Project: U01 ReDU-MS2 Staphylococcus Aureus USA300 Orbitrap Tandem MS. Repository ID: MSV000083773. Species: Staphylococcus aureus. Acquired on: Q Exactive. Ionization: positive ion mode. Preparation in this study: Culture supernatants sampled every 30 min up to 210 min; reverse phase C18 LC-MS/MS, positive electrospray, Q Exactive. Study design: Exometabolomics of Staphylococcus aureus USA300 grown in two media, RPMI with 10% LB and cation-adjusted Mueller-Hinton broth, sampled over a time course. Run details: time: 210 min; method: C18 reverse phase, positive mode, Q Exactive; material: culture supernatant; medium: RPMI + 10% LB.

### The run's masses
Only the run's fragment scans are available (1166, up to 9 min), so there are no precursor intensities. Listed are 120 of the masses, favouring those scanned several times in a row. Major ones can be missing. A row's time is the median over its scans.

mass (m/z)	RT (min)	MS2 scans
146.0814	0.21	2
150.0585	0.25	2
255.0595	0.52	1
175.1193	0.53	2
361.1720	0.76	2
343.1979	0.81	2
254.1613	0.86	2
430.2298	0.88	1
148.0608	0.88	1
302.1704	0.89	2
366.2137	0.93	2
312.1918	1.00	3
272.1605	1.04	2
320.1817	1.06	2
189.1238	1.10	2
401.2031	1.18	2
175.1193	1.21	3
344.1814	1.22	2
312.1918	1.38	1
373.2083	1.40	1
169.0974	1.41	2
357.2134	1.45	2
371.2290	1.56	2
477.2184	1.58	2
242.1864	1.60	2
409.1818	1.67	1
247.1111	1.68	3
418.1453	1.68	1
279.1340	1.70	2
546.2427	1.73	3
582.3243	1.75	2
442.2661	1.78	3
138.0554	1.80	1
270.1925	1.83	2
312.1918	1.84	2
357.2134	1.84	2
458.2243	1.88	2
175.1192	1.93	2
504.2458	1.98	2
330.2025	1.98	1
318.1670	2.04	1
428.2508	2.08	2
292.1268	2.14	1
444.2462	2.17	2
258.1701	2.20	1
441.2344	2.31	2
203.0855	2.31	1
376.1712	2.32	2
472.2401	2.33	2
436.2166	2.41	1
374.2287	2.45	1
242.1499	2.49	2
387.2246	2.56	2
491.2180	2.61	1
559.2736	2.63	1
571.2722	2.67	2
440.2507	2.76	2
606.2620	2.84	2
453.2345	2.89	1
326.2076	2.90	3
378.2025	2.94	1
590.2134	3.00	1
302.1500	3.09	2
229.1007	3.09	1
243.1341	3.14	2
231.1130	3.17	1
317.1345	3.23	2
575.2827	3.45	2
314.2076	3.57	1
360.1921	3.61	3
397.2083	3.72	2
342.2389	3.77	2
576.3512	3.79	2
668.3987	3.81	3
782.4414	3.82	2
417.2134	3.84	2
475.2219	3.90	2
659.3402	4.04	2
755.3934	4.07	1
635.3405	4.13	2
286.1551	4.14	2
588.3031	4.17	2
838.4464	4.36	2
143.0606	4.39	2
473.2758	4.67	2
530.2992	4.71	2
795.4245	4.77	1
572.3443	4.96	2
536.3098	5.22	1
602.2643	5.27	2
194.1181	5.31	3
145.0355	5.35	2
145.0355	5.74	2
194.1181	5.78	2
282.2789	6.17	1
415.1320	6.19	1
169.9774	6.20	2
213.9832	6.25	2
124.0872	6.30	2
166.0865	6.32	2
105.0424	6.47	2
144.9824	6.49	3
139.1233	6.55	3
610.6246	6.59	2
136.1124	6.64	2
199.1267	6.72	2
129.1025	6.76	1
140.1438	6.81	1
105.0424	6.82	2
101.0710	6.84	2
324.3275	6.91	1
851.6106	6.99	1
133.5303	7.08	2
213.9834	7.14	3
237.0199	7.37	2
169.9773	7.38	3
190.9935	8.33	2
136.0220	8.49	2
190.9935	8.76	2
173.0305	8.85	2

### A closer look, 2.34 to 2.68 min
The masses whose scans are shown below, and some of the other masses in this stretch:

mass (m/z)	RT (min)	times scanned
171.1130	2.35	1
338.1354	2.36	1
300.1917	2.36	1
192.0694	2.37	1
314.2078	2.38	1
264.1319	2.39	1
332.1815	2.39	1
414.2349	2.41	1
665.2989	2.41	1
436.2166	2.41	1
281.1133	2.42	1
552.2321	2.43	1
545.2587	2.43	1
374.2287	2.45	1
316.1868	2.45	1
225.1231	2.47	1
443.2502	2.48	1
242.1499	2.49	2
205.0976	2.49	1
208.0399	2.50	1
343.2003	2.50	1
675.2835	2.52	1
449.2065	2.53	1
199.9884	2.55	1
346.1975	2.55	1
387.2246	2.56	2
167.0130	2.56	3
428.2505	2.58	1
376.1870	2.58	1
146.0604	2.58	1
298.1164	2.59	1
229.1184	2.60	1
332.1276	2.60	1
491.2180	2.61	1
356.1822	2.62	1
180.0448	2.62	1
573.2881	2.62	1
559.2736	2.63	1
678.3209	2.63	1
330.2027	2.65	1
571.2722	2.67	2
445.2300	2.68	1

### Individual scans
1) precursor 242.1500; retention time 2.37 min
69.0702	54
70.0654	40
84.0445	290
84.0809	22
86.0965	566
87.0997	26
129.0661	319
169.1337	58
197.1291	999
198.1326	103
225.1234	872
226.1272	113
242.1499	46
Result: Tentatively CC(C)CC1NC(=O)C(CCC(N)=O)NC1=O or a related isomer (C11H19N3O3, [M+H]+). Likely class: Carboxylic acids and derivatives.
Peak formulas, by exact mass:
- 69.0702 = C5H9+ (C6H11N3O3 lost)
- 70.0654 = C4H8N+ (C7H12N2O3 lost)
- 84.0445 = C4H6NO+ (C7H14N2O2 lost)
- 86.0965 = C5H12N+ (C6H8N2O3 lost)
- 129.0661 = C5H9N2O2+ (C6H11NO lost)
- 169.1337 = C9H17N2O+ (C2H3NO2 lost)
- 197.1291 = C10H17N2O2+ (CH3NO lost)
- 225.1234 = C11H17N2O3+ (NH3 lost)
- 242.1499 = C11H20N3O3+ (precursor)

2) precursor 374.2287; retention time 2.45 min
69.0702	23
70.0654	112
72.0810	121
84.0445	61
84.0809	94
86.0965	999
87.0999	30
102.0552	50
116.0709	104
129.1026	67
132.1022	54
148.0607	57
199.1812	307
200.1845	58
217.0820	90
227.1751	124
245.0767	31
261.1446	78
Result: Tentatively Ile-Ile-Glu, CCC(C)C(N)C(=O)NC(C(=O)NC(CCC(=O)O)C(=O)O)C(C)CC or a related isomer (C17H31N3O6, [M+H]+).
Peak formulas, by exact mass:
- 70.0654 = C4H8N+
- 72.0810 = C4H10N+
- 84.0445 = C4H6NO+
- 84.0809 = C5H10N+
- 86.0965 = C5H12N+
- 102.0552 = C4H8NO2+
- 116.0709 = C5H10NO2+
- 129.1026 = C6H13N2O+
- 132.1022 = C6H14NO2+
- 148.0607 = C5H10NO4+
- 199.1812 = C11H23N2O+ (C6H9NO5 lost)
- 217.0820 = C8H13N2O5+ (C9H19NO lost)
- 227.1751 = C12H23N2O2+ (C5H9NO4 lost)
- 261.1446 = C11H21N2O5+ (C6H11NO lost)
Candidates for C17H31N3O6 [M+H]+, with the chance of each:
- Ile-Ile-Glu, CCC(C)C(N)C(=O)NC(C(=O)NC(CCC(=O)O)C(=O)O)C(C)CC 0.16
- Leu-Leu-Glu, CC(C)CC(N)C(=O)NC(CC(C)C)C(=O)NC(CCC(=O)O)C(=O)O 0.10
- Ile-Leu-Glu, CCC(C)C(N)C(=O)NC(CC(C)C)C(=O)NC(CCC(=O)O)C(=O)O 0.07
- Leu-Ile-Glu, CCC(C)C(NC(=O)C(N)CC(C)C)C(=O)NC(CCC(=O)O)C(=O)O 0.05
- not listed 0.62

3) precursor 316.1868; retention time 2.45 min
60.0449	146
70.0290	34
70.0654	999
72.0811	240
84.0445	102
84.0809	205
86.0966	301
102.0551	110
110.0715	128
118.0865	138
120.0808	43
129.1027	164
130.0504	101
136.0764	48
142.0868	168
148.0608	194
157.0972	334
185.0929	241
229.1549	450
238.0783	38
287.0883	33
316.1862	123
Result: Tentatively Ser-Pro-Ile, CCC(C)C(NC(=O)C1CCCN1C(=O)C(N)CO)C(=O)O or a related isomer (C14H25N3O5, [M+H]+).
Peak formulas, by exact mass:
- 60.0449 = C2H6NO+
- 70.0654 = C4H8N+
- 72.0811 = C4H10N+
- 84.0445 = C4H6NO+
- 84.0809 = C5H10N+
- 86.0966 = C5H12N+
- 102.0551 = C4H8NO2+
- 110.0715 = C5H8N3+
- 118.0865 = C5H12NO2+ (C9H14N2O3 lost)
- 120.0808 = C8H10N+ (C6H16N2O5 lost)
- 129.1027 = C6H13N2O+ (C8H13NO4 lost)
- 130.0504 = C5H8NO3+ (C9H18N2O2 lost)
- 136.0764 = C8H10NO+ (C6H16N2O4 lost)
- 142.0868 = C7H12NO2+ (C7H14N2O3 lost)
- 148.0608 = C5H10NO4+ (C9H16N2O lost)
- 157.0972 = C7H13N2O2+ (C7H13NO3 lost)
- 185.0929 = C8H13N2O3+ (C6H13NO2 lost)
- 229.1549 = C11H21N2O3+ (C3H5NO2 lost)
- 316.1862 = C14H26N3O5+ (precursor)

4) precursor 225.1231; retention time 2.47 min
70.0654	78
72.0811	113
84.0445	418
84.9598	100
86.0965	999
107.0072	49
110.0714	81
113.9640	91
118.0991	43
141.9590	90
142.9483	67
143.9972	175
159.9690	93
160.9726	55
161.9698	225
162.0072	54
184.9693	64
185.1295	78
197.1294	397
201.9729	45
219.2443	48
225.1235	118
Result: Comes out with scan 1, and the two masses fit one molecule, C11H19N3O3, as [M+H]+ there and [M+H-NH3]+ here. So this ion is probably C11H17N2O3+.
Peak formulas, by exact mass:
- 70.0654 = C4H8N+ (C7H9NO3 lost)
- 72.0811 = C4H10N+ (C7H7NO3 lost)
- 84.0445 = C4H6NO+ (C7H11NO2 lost)
- 86.0965 = C5H12N+ (C6H5NO3 lost)
- 197.1294 = C10H17N2O2+ (CO lost)
- 225.1235 = C11H17N2O3+ (precursor)
Candidates for C11H18N2O4 [M+H-H2O]+, with the chance of each:
- CC(C)CC1NC(=O)C(CCC(=O)O)NC1=O 0.07
- Pyroglutamylleucine, CC(C)CC(NC(=O)C1CCC(=O)N1)C(=O)O 0.03
- not listed 0.90

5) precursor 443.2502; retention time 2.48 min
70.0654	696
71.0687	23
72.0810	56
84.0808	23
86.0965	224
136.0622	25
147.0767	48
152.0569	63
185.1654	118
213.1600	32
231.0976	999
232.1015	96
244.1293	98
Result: Ion C20H35N4O7+, likely [M+H]+ of C20H34N4O7; structure open.
Peak formulas, by exact mass:
- 70.0654 = C4H8N+
- 72.0810 = C4H10N+
- 86.0965 = C5H12N+
- 147.0767 = C5H11N2O3+
- 185.1654 = C10H21N2O+
- 231.0976 = C9H15N2O5+
- 244.1293 = C10H18N3O4+ (C10H17NO3 lost)

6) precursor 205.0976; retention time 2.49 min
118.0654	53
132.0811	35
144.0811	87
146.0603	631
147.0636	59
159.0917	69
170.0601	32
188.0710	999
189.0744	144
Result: Level 2: Tryptophan | C11H12N2O2 | [M+H]+ | NC(Cc1c[nH]c2ccccc12)C(=O)O The spectrum does not separate it from O=C(O)CNCc1c[nH]c2ccccc12.
Peak formulas, by exact mass:
- 118.0654 = C8H8N+ (C3H5NO2 lost)
- 132.0811 = C9H10N+ (C2H3NO2 lost)
- 144.0811 = C10H10N+ (CH3NO2 lost)
- 146.0603 = C9H8NO+ (C2H5NO lost)
- 159.0917 = C10H11N2+ (CH2O2 lost)
- 170.0601 = C11H8NO+ (H2O + NH3 lost)
- 188.0710 = C11H10NO2+ (NH3 lost)

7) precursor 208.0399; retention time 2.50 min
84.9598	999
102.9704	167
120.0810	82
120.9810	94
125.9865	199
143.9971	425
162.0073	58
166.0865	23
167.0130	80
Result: Probably not a sample metabolite as such: calcium adduct ion, CaC7H10N3O2+.

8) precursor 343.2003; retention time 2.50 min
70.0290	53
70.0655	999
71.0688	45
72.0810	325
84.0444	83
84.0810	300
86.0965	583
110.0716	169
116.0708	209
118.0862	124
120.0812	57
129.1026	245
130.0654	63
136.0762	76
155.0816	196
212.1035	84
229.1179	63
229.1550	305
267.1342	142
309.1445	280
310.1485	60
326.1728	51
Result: By mass alone: 155.0816 C7H11N2O2+, 136.0762 C8H10NO+, 130.0654 C9H8N+, 129.1026 C6H13N2O+, 120.0812 C8H10N+, 118.0862 C5H12NO2+, 116.0708 C5H10NO2+, 110.0716 C5H8N3+, 86.0965 C5H12N+, 84.0810 C5H10N+, 84.0444 C4H6NO+, 72.0810 C4H10N+, 70.0655 C4H8N+, 70.0290 C3H4NO+. Often a marker: 110.0716 (histidine immonium), 86.0965 (leucine or isoleucine immonium), 84.0810 (lysine or pipecolate immonium); isomers are possible.

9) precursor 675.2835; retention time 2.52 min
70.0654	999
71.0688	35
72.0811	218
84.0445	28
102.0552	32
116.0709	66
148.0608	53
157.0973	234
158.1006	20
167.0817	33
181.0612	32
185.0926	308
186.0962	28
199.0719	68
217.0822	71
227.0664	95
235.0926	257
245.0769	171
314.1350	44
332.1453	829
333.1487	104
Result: The ion is C27H43N6O14+.
Peak formulas, by exact mass:
- 70.0654 = C4H8N+
- 72.0811 = C4H10N+
- 116.0709 = C5H10NO2+
- 148.0608 = C5H10NO4+
- 157.0973 = C7H13N2O2+
- 185.0926 = C8H13N2O3+
- 199.0719 = C8H11N2O4+
- 217.0822 = C8H13N2O5+
- 227.0664 = C9H11N2O5+
- 235.0926 = C8H15N2O6+
- 245.0769 = C9H13N2O6+
- 314.1350 = C13H20N3O6+
- 332.1453 = C13H22N3O7+

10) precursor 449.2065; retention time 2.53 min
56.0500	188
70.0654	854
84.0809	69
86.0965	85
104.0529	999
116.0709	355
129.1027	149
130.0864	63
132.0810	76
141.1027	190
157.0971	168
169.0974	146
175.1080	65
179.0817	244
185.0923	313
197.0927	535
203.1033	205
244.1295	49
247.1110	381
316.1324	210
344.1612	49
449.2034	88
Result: Tentatively CSCCC(NC(=O)C(NC(=O)C(N)C(C)O)C(C)O)C(=O)N1CCCC1C(=O)O or a related isomer (C18H32N4O7S, [M+H]+).
Peak formulas, by exact mass:
- 56.0500 = C3H6N+
- 70.0654 = C4H8N+
- 84.0809 = C5H10N+
- 86.0965 = C5H12N+
- 104.0529 = C4H10NS+
- 116.0709 = C5H10NO2+
- 129.1027 = C6H13N2O+
- 130.0864 = C6H12NO2+
- 132.0810 = C9H10N+
- 141.1027 = C7H13N2O+
- 157.0971 = C7H13N2O2+
- 169.0974 = C8H13N2O2+
- 175.1080 = C7H15N2O3+
- 179.0817 = C9H11N2O2+
- 185.0923 = C8H13N2O3+
- 197.0927 = C9H13N2O3+
- 203.1033 = C8H15N2O4+
- 244.1295 = C10H18N3O4+
- 247.1110 = C10H19N2O3S+
- 316.1324 = C13H22N3O4S+ (C5H11NO3 lost)
- 344.1612 = C18H22N3O4+
- 449.2034 = C18H33N4O7S+ (precursor)

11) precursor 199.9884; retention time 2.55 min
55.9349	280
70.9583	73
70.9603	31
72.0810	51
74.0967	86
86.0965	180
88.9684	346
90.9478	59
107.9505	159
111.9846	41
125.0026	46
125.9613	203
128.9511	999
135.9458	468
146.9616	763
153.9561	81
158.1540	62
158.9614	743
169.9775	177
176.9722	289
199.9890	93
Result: Reads as inorganic or metal-containing ion.

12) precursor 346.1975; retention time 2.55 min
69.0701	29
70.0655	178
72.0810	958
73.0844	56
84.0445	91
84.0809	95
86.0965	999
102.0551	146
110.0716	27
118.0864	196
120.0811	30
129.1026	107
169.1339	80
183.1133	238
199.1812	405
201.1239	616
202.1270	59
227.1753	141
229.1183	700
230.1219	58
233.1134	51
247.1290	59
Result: Ion C15H28N3O6+, likely [M+H]+ of C15H27N3O6; structure open.
Peak formulas, by exact mass:
- 70.0655 = C4H8N+
- 72.0810 = C4H10N+
- 84.0445 = C4H6NO+
- 84.0809 = C5H10N+
- 86.0965 = C5H12N+
- 102.0551 = C4H8NO2+
- 118.0864 = C5H12NO2+
- 129.1026 = C6H13N2O+
- 169.1339 = C9H17N2O+ (C6H11NO5 lost)
- 183.1133 = C9H15N2O2+ (C6H13NO4 lost)
- 199.1812 = C11H23N2O+ (C4H5NO5 lost)
- 201.1239 = C9H17N2O3+ (C6H11NO3 lost)
- 227.1753 = C12H23N2O2+ (C3H5NO4 lost)
- 229.1183 = C10H17N2O4+ (C5H11NO2 lost)
- 233.1134 = C9H17N2O5+ (C6H11NO lost)
- 247.1290 = C10H19N2O5+ (C5H9NO lost)

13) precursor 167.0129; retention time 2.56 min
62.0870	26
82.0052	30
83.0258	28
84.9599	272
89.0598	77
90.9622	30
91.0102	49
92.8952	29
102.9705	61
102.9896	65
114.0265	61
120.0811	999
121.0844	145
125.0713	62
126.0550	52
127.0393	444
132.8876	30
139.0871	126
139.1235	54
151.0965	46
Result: No confident match or formula.

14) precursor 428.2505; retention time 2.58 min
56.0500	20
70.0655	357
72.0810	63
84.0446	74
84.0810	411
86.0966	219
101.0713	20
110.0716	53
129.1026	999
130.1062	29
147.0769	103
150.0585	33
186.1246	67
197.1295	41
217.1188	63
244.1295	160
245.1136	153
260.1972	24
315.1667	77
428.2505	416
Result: Best ion formula, uncertain: C19H34N5O6+. This ion alone may not settle the call.
Peak formulas, by exact mass:
- 70.0655 = C4H8N+
- 72.0810 = C4H10N+
- 84.0446 = C4H6NO+
- 84.0810 = C5H10N+
- 86.0966 = C5H12N+
- 110.0716 = C5H8N3+
- 129.1026 = C6H13N2O+
- 147.0769 = C5H11N2O3+
- 186.1246 = C8H16N3O2+
- 197.1295 = C10H17N2O2+
- 217.1188 = C9H17N2O4+
- 244.1295 = C10H18N3O4+ (C9H16N2O2 lost)
- 245.1136 = C10H17N2O5+ (C9H17N3O lost)
- 315.1667 = C13H23N4O5+ (C6H11NO lost)
- 428.2505 = C19H34N5O6+ (precursor)

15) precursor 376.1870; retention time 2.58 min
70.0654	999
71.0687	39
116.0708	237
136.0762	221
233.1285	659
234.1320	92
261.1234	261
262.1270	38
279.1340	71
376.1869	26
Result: Ion C19H26N3O5+, likely [M+H]+ of C19H25N3O5; structure open.
Peak formulas, by exact mass:
- 70.0654 = C4H8N+
- 116.0708 = C5H10NO2+
- 136.0762 = C8H10NO+
- 233.1285 = C13H17N2O2+ (C6H9NO3 lost)
- 261.1234 = C14H17N2O3+ (C5H9NO2 lost)
- 279.1340 = C14H19N2O4+ (C5H7NO lost)
- 376.1869 = C19H26N3O5+ (precursor)
Candidates for C19H25N3O5 [M+H]+, with the chance of each:
- Pro-Tyr-Pro, O=C(NC(Cc1ccc(O)cc1)C(=O)N1CCCC1C(=O)O)C1CCCN1 0.46
- Tyr-Pro-Pro, NC(Cc1ccc(O)cc1)C(=O)N1CCCC1C(=O)N1CCCC1C(=O)O 0.06
- not listed 0.48

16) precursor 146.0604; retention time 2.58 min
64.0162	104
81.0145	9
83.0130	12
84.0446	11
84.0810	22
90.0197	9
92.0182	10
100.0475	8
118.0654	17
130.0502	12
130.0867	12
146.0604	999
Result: The ion is C9H8NO+. May be an in-source fragment.

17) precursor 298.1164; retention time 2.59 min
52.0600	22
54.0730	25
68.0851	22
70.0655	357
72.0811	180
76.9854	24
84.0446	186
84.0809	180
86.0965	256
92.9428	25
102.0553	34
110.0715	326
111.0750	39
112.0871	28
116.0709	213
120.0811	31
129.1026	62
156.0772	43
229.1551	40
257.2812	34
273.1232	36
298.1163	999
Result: Tentative formulas, best first: C9H21N3O6P+ 0.15. By mass alone: 156.0772 C6H10N3O2+, 129.1026 C6H13N2O+, 120.0811 C8H10N+, 116.0709 C5H10NO2+, 112.0871 C5H10N3+, 110.0715 C5H8N3+, 102.0553 C4H8NO2+, 86.0965 C5H12N+, 84.0809 C5H10N+, 84.0446 C4H6NO+, 72.0811 C4H10N+, 70.0655 C4H8N+. Often a marker: 110.0715 (histidine immonium), 86.0965 (leucine or isoleucine immonium), 84.0809 (lysine or pipecolate immonium); isomers are possible.

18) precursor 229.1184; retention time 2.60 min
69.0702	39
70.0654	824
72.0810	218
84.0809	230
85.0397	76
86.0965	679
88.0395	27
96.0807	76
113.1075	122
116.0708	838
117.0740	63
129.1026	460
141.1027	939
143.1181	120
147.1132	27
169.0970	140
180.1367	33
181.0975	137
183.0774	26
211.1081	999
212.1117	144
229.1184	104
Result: The ion is C10H17N2O4+.
Peak formulas, by exact mass:
- 70.0654 = C4H8N+ (C6H9NO4 lost)
- 72.0810 = C4H10N+ (C6H7NO4 lost)
- 84.0809 = C5H10N+ (C5H7NO4 lost)
- 85.0397 = C3H5N2O+ (C7H12O3 lost)
- 86.0965 = C5H12N+ (C5H5NO4 lost)
- 96.0807 = C6H10N+ (C4H7NO4 lost)
- 113.1075 = C6H13N2+ (C4H4O4 lost)
- 116.0708 = C5H10NO2+ (C5H7NO2 lost)
- 129.1026 = C6H13N2O+ (C4H4O3 lost)
- 141.1027 = C7H13N2O+ (C3H4O3 lost)
- 143.1181 = C7H15N2O+ (C3H2O3 lost)
- 169.0970 = C8H13N2O2+ (C2H4O2 lost)
- 181.0975 = C9H13N2O2+ (CH4O2 lost)
- 211.1081 = C10H15N2O3+ (H2O lost)
- 229.1184 = C10H17N2O4+ (precursor)

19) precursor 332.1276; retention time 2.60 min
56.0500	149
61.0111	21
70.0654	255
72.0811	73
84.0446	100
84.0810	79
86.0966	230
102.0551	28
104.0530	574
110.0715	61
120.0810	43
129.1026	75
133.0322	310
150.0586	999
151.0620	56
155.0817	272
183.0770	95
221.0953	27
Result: Ion C13H22N3O5S+, likely [M+H]+ of C13H21N3O5S; structure open.
Peak formulas, by exact mass:
- 56.0500 = C3H6N+
- 70.0654 = C4H8N+
- 72.0811 = C4H10N+
- 84.0446 = C4H6NO+
- 84.0810 = C5H10N+
- 86.0966 = C5H12N+
- 104.0530 = C4H10NS+
- 110.0715 = C5H8N3+
- 120.0810 = C8H10N+
- 129.1026 = C6H13N2O+
- 133.0322 = C5H9O2S+ (C8H13N3O3 lost)
- 150.0586 = C5H12NO2S+ (C8H10N2O3 lost)
- 155.0817 = C7H11N2O2+ (C6H11NO3S lost)
- 183.0770 = C8H11N2O3+ (C5H11NO2S lost)
Candidates, with the chance of each:
- CSCCC(NC(=O)C(C)NC(=O)C1CCC(=O)N1)C(=O)O as [M+H]+ (in silico) 0.19
- Glu-Ala-Met, CSCCC(NC(=O)C(C)NC(=O)C(N)CCC(=O)O)C(=O)O as [M+H-H2O]+ 0.07
- not listed 0.74

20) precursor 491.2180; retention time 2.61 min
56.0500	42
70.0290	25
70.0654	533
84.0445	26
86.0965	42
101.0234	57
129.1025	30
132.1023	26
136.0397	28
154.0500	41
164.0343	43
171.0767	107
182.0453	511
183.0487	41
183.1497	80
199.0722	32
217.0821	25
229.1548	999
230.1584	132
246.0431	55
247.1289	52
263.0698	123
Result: The ion is C20H35N4O8S+. Likely class: Polypeptides.
Peak formulas, by exact mass:
- 56.0500 = C3H6N+
- 70.0654 = C4H8N+
- 86.0965 = C5H12N+
- 101.0234 = C4H5O3+
- 154.0500 = C7H8NO3+
- 164.0343 = C8H6NO3+
- 171.0767 = C7H11N2O3+
- 182.0453 = C8H8NO4+
- 183.1497 = C10H19N2O+
- 229.1548 = C11H21N2O3+
- 246.0431 = C9H12NO5S+
- 247.1289 = C10H19N2O5+

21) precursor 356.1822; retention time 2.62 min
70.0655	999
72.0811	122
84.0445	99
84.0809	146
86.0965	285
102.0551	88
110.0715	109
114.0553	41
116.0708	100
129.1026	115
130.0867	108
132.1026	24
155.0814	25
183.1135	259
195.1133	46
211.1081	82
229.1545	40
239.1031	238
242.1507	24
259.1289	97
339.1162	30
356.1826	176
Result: Ion C16H26N3O6+, likely [M+H]+ of C16H25N3O6; structure open.
Peak formulas, by exact mass:
- 70.0655 = C4H8N+
- 72.0811 = C4H10N+
- 84.0445 = C4H6NO+
- 84.0809 = C5H10N+
- 86.0965 = C5H12N+
- 102.0551 = C4H8NO2+
- 110.0715 = C5H8N3+
- 114.0553 = C5H8NO2+
- 116.0708 = C5H10NO2+
- 129.1026 = C6H13N2O+
- 130.0867 = C6H12NO2+
- 183.1135 = C9H15N2O2+ (C7H11NO4 lost)
- 195.1133 = C10H15N2O2+ (C6H11NO4 lost)
- 211.1081 = C10H15N2O3+ (C6H11NO3 lost)
- 239.1031 = C11H15N2O4+ (C5H11NO2 lost)
- 259.1289 = C11H19N2O5+ (C5H7NO lost)
- 356.1826 = C16H26N3O6+ (precursor)

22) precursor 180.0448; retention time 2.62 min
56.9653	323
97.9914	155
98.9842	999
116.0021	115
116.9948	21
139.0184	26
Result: Probably not a sample metabolite as such: calcium adduct ion, CaC6H10N3O+.

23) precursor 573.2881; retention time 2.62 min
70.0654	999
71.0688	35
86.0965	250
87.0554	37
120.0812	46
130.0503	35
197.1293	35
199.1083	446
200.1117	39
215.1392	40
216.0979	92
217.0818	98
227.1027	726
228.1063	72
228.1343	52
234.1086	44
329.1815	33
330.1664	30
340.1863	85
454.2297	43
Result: Ion C24H41N6O10+, likely [M+H]+ of C24H40N6O10; structure open.
Peak formulas, by exact mass:
- 70.0654 = C4H8N+
- 86.0965 = C5H12N+
- 120.0812 = C8H10N+
- 199.1083 = C9H15N2O3+
- 216.0979 = C8H14N3O4+
- 217.0818 = C8H13N2O5+
- 227.1027 = C10H15N2O4+
- 228.1343 = C10H18N3O3+
- 234.1086 = C8H16N3O5+
- 454.2297 = C20H32N5O7+ (C4H9NO3 lost)
Candidates for C24H40N6O10 [M+H]+, with the chance of each:
- CC(C)CC(NC(=O)C(CCC(=O)O)NC(=O)C1CCCN1)C(=O)NC(CC(N)=O)C(=O)NC(C(=O)O)C(C)O (in silico) 0.09
- CCC(C)C(NC(=O)C(CCC(=O)O)NC(=O)C1CCCN1)C(=O)NC(CC(N)=O)C(=O)NC(C(=O)O)C(C)O (in silico) 0.03
- not listed 0.88

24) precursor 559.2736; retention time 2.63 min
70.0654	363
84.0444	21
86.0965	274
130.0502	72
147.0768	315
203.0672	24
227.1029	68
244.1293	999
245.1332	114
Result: The ion is C23H39N6O10+. Likely class: Polypeptides.
Peak formulas, by exact mass:
- 70.0654 = C4H8N+
- 86.0965 = C5H12N+
- 130.0502 = C5H8NO3+
- 147.0768 = C5H11N2O3+
- 227.1029 = C10H15N2O4+
- 244.1293 = C10H18N3O4+

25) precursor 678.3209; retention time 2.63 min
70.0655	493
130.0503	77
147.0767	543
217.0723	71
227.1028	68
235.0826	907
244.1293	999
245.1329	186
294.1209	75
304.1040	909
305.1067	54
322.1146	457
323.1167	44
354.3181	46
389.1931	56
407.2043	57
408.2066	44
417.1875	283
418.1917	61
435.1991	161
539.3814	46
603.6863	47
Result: Best ion formula, uncertain: C29H44N9O10+. Likely class: Polypeptides.
Peak formulas, by exact mass:
- 70.0655 = C4H8N+
- 130.0503 = C5H8NO3+
- 147.0767 = C5H11N2O3+
- 217.0723 = C10H9N4O2+
- 227.1028 = C10H15N2O4+
- 244.1293 = C10H18N3O4+

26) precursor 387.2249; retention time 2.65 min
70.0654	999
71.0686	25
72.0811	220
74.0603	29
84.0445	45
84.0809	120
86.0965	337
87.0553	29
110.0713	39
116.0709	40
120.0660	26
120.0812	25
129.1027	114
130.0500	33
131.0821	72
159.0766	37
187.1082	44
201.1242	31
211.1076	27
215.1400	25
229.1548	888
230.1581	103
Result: Ion C17H31N4O6+, likely [M+H]+ of C17H30N4O6; structure open. Likely class: Polypeptides.
Peak formulas, by exact mass:
- 70.0654 = C4H8N+
- 72.0811 = C4H10N+
- 84.0445 = C4H6NO+
- 84.0809 = C5H10N+
- 86.0965 = C5H12N+
- 116.0709 = C5H10NO2+
- 129.1027 = C6H13N2O+
- 131.0821 = C5H11N2O2+
- 187.1082 = C8H15N2O3+
- 229.1548 = C11H21N2O3+ (C6H10N2O3 lost)

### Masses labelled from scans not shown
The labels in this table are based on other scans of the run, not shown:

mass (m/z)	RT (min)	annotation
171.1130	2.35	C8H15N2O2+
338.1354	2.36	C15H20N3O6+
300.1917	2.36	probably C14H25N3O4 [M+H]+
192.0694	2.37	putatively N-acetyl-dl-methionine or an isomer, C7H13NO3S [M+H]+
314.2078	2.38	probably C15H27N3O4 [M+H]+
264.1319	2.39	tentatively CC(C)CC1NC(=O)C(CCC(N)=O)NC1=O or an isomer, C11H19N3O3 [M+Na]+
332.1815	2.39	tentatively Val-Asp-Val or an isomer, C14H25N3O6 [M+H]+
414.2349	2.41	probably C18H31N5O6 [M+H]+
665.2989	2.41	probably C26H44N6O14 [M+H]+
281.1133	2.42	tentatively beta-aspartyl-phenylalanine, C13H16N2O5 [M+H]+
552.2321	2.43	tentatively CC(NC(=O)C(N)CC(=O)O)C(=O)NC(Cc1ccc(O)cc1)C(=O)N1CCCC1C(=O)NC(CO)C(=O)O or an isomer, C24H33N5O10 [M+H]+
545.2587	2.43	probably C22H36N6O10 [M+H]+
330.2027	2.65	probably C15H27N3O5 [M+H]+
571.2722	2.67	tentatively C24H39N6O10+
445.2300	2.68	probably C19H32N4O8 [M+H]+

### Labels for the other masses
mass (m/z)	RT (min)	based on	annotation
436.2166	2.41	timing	probably [M+Na]+ of the molecule that gives 414.2349 (C18H31N5O6)
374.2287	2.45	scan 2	tentatively Ile-Ile-Glu or an isomer, C17H31N3O6 [M+H]+
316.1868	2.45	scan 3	tentatively Ser-Pro-Ile or an isomer, C14H25N3O5 [M+H]+
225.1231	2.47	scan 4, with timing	probably [M+H-NH3]+ of the molecule that gives 242.1499 (tentatively CC(C)CC1NC(=O)C(CCC(N)=O)NC1=O or an isomer)
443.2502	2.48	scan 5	probably C20H34N4O7 [M+H]+
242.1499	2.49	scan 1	tentatively CC(C)CC1NC(=O)C(CCC(N)=O)NC1=O or an isomer, C11H19N3O3 [M+H]+
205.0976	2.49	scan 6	putatively Tryptophan or an isomer, C11H12N2O2 [M+H]+
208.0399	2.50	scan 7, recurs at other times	probably a calcium adduct ion (perhaps background, or a peak's tail)
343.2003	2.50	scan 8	unknown
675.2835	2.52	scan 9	C27H43N6O14+
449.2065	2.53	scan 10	tentatively CSCCC(NC(=O)C(NC(=O)C(N)C(C)O)C(C)O)C(=O)N1CCCC1C(=O)O or an isomer, C18H32N4O7S [M+H]+
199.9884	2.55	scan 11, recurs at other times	probably an inorganic or metal-containing ion (perhaps background, or a peak's tail)
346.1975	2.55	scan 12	probably C15H27N3O6 [M+H]+
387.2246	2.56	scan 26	probably C17H30N4O6 [M+H]+
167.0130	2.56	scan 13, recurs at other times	unknown (perhaps background, or a peak's tail)
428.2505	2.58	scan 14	tentatively C19H34N5O6+
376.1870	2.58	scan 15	probably C19H25N3O5 [M+H]+
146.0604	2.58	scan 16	probably C9H8NO+
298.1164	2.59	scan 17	unknown
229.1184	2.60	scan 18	C10H17N2O4+
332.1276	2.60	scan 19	probably C13H21N3O5S [M+H]+
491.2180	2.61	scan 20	C20H35N4O8S+
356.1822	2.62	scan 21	probably C16H25N3O6 [M+H]+
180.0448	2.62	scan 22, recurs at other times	probably a calcium adduct ion (perhaps background, or a peak's tail)
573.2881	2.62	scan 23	probably C24H40N6O10 [M+H]+
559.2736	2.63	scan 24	C23H39N6O10+
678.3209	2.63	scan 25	tentatively C29H44N9O10+

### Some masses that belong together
- At 2.41 min, 2 masses probably come from one molecule, C18H31N5O6: 414.2349 [M+H]+ and 436.2166 [M+Na]+.
- At 2.49 min, 2 masses probably come from one molecule, tentatively CC(C)CC1NC(=O)C(CCC(N)=O)NC1=O or an isomer (C11H19N3O3): 242.1499 [M+H]+ and 225.1231 [M+H-NH3]+.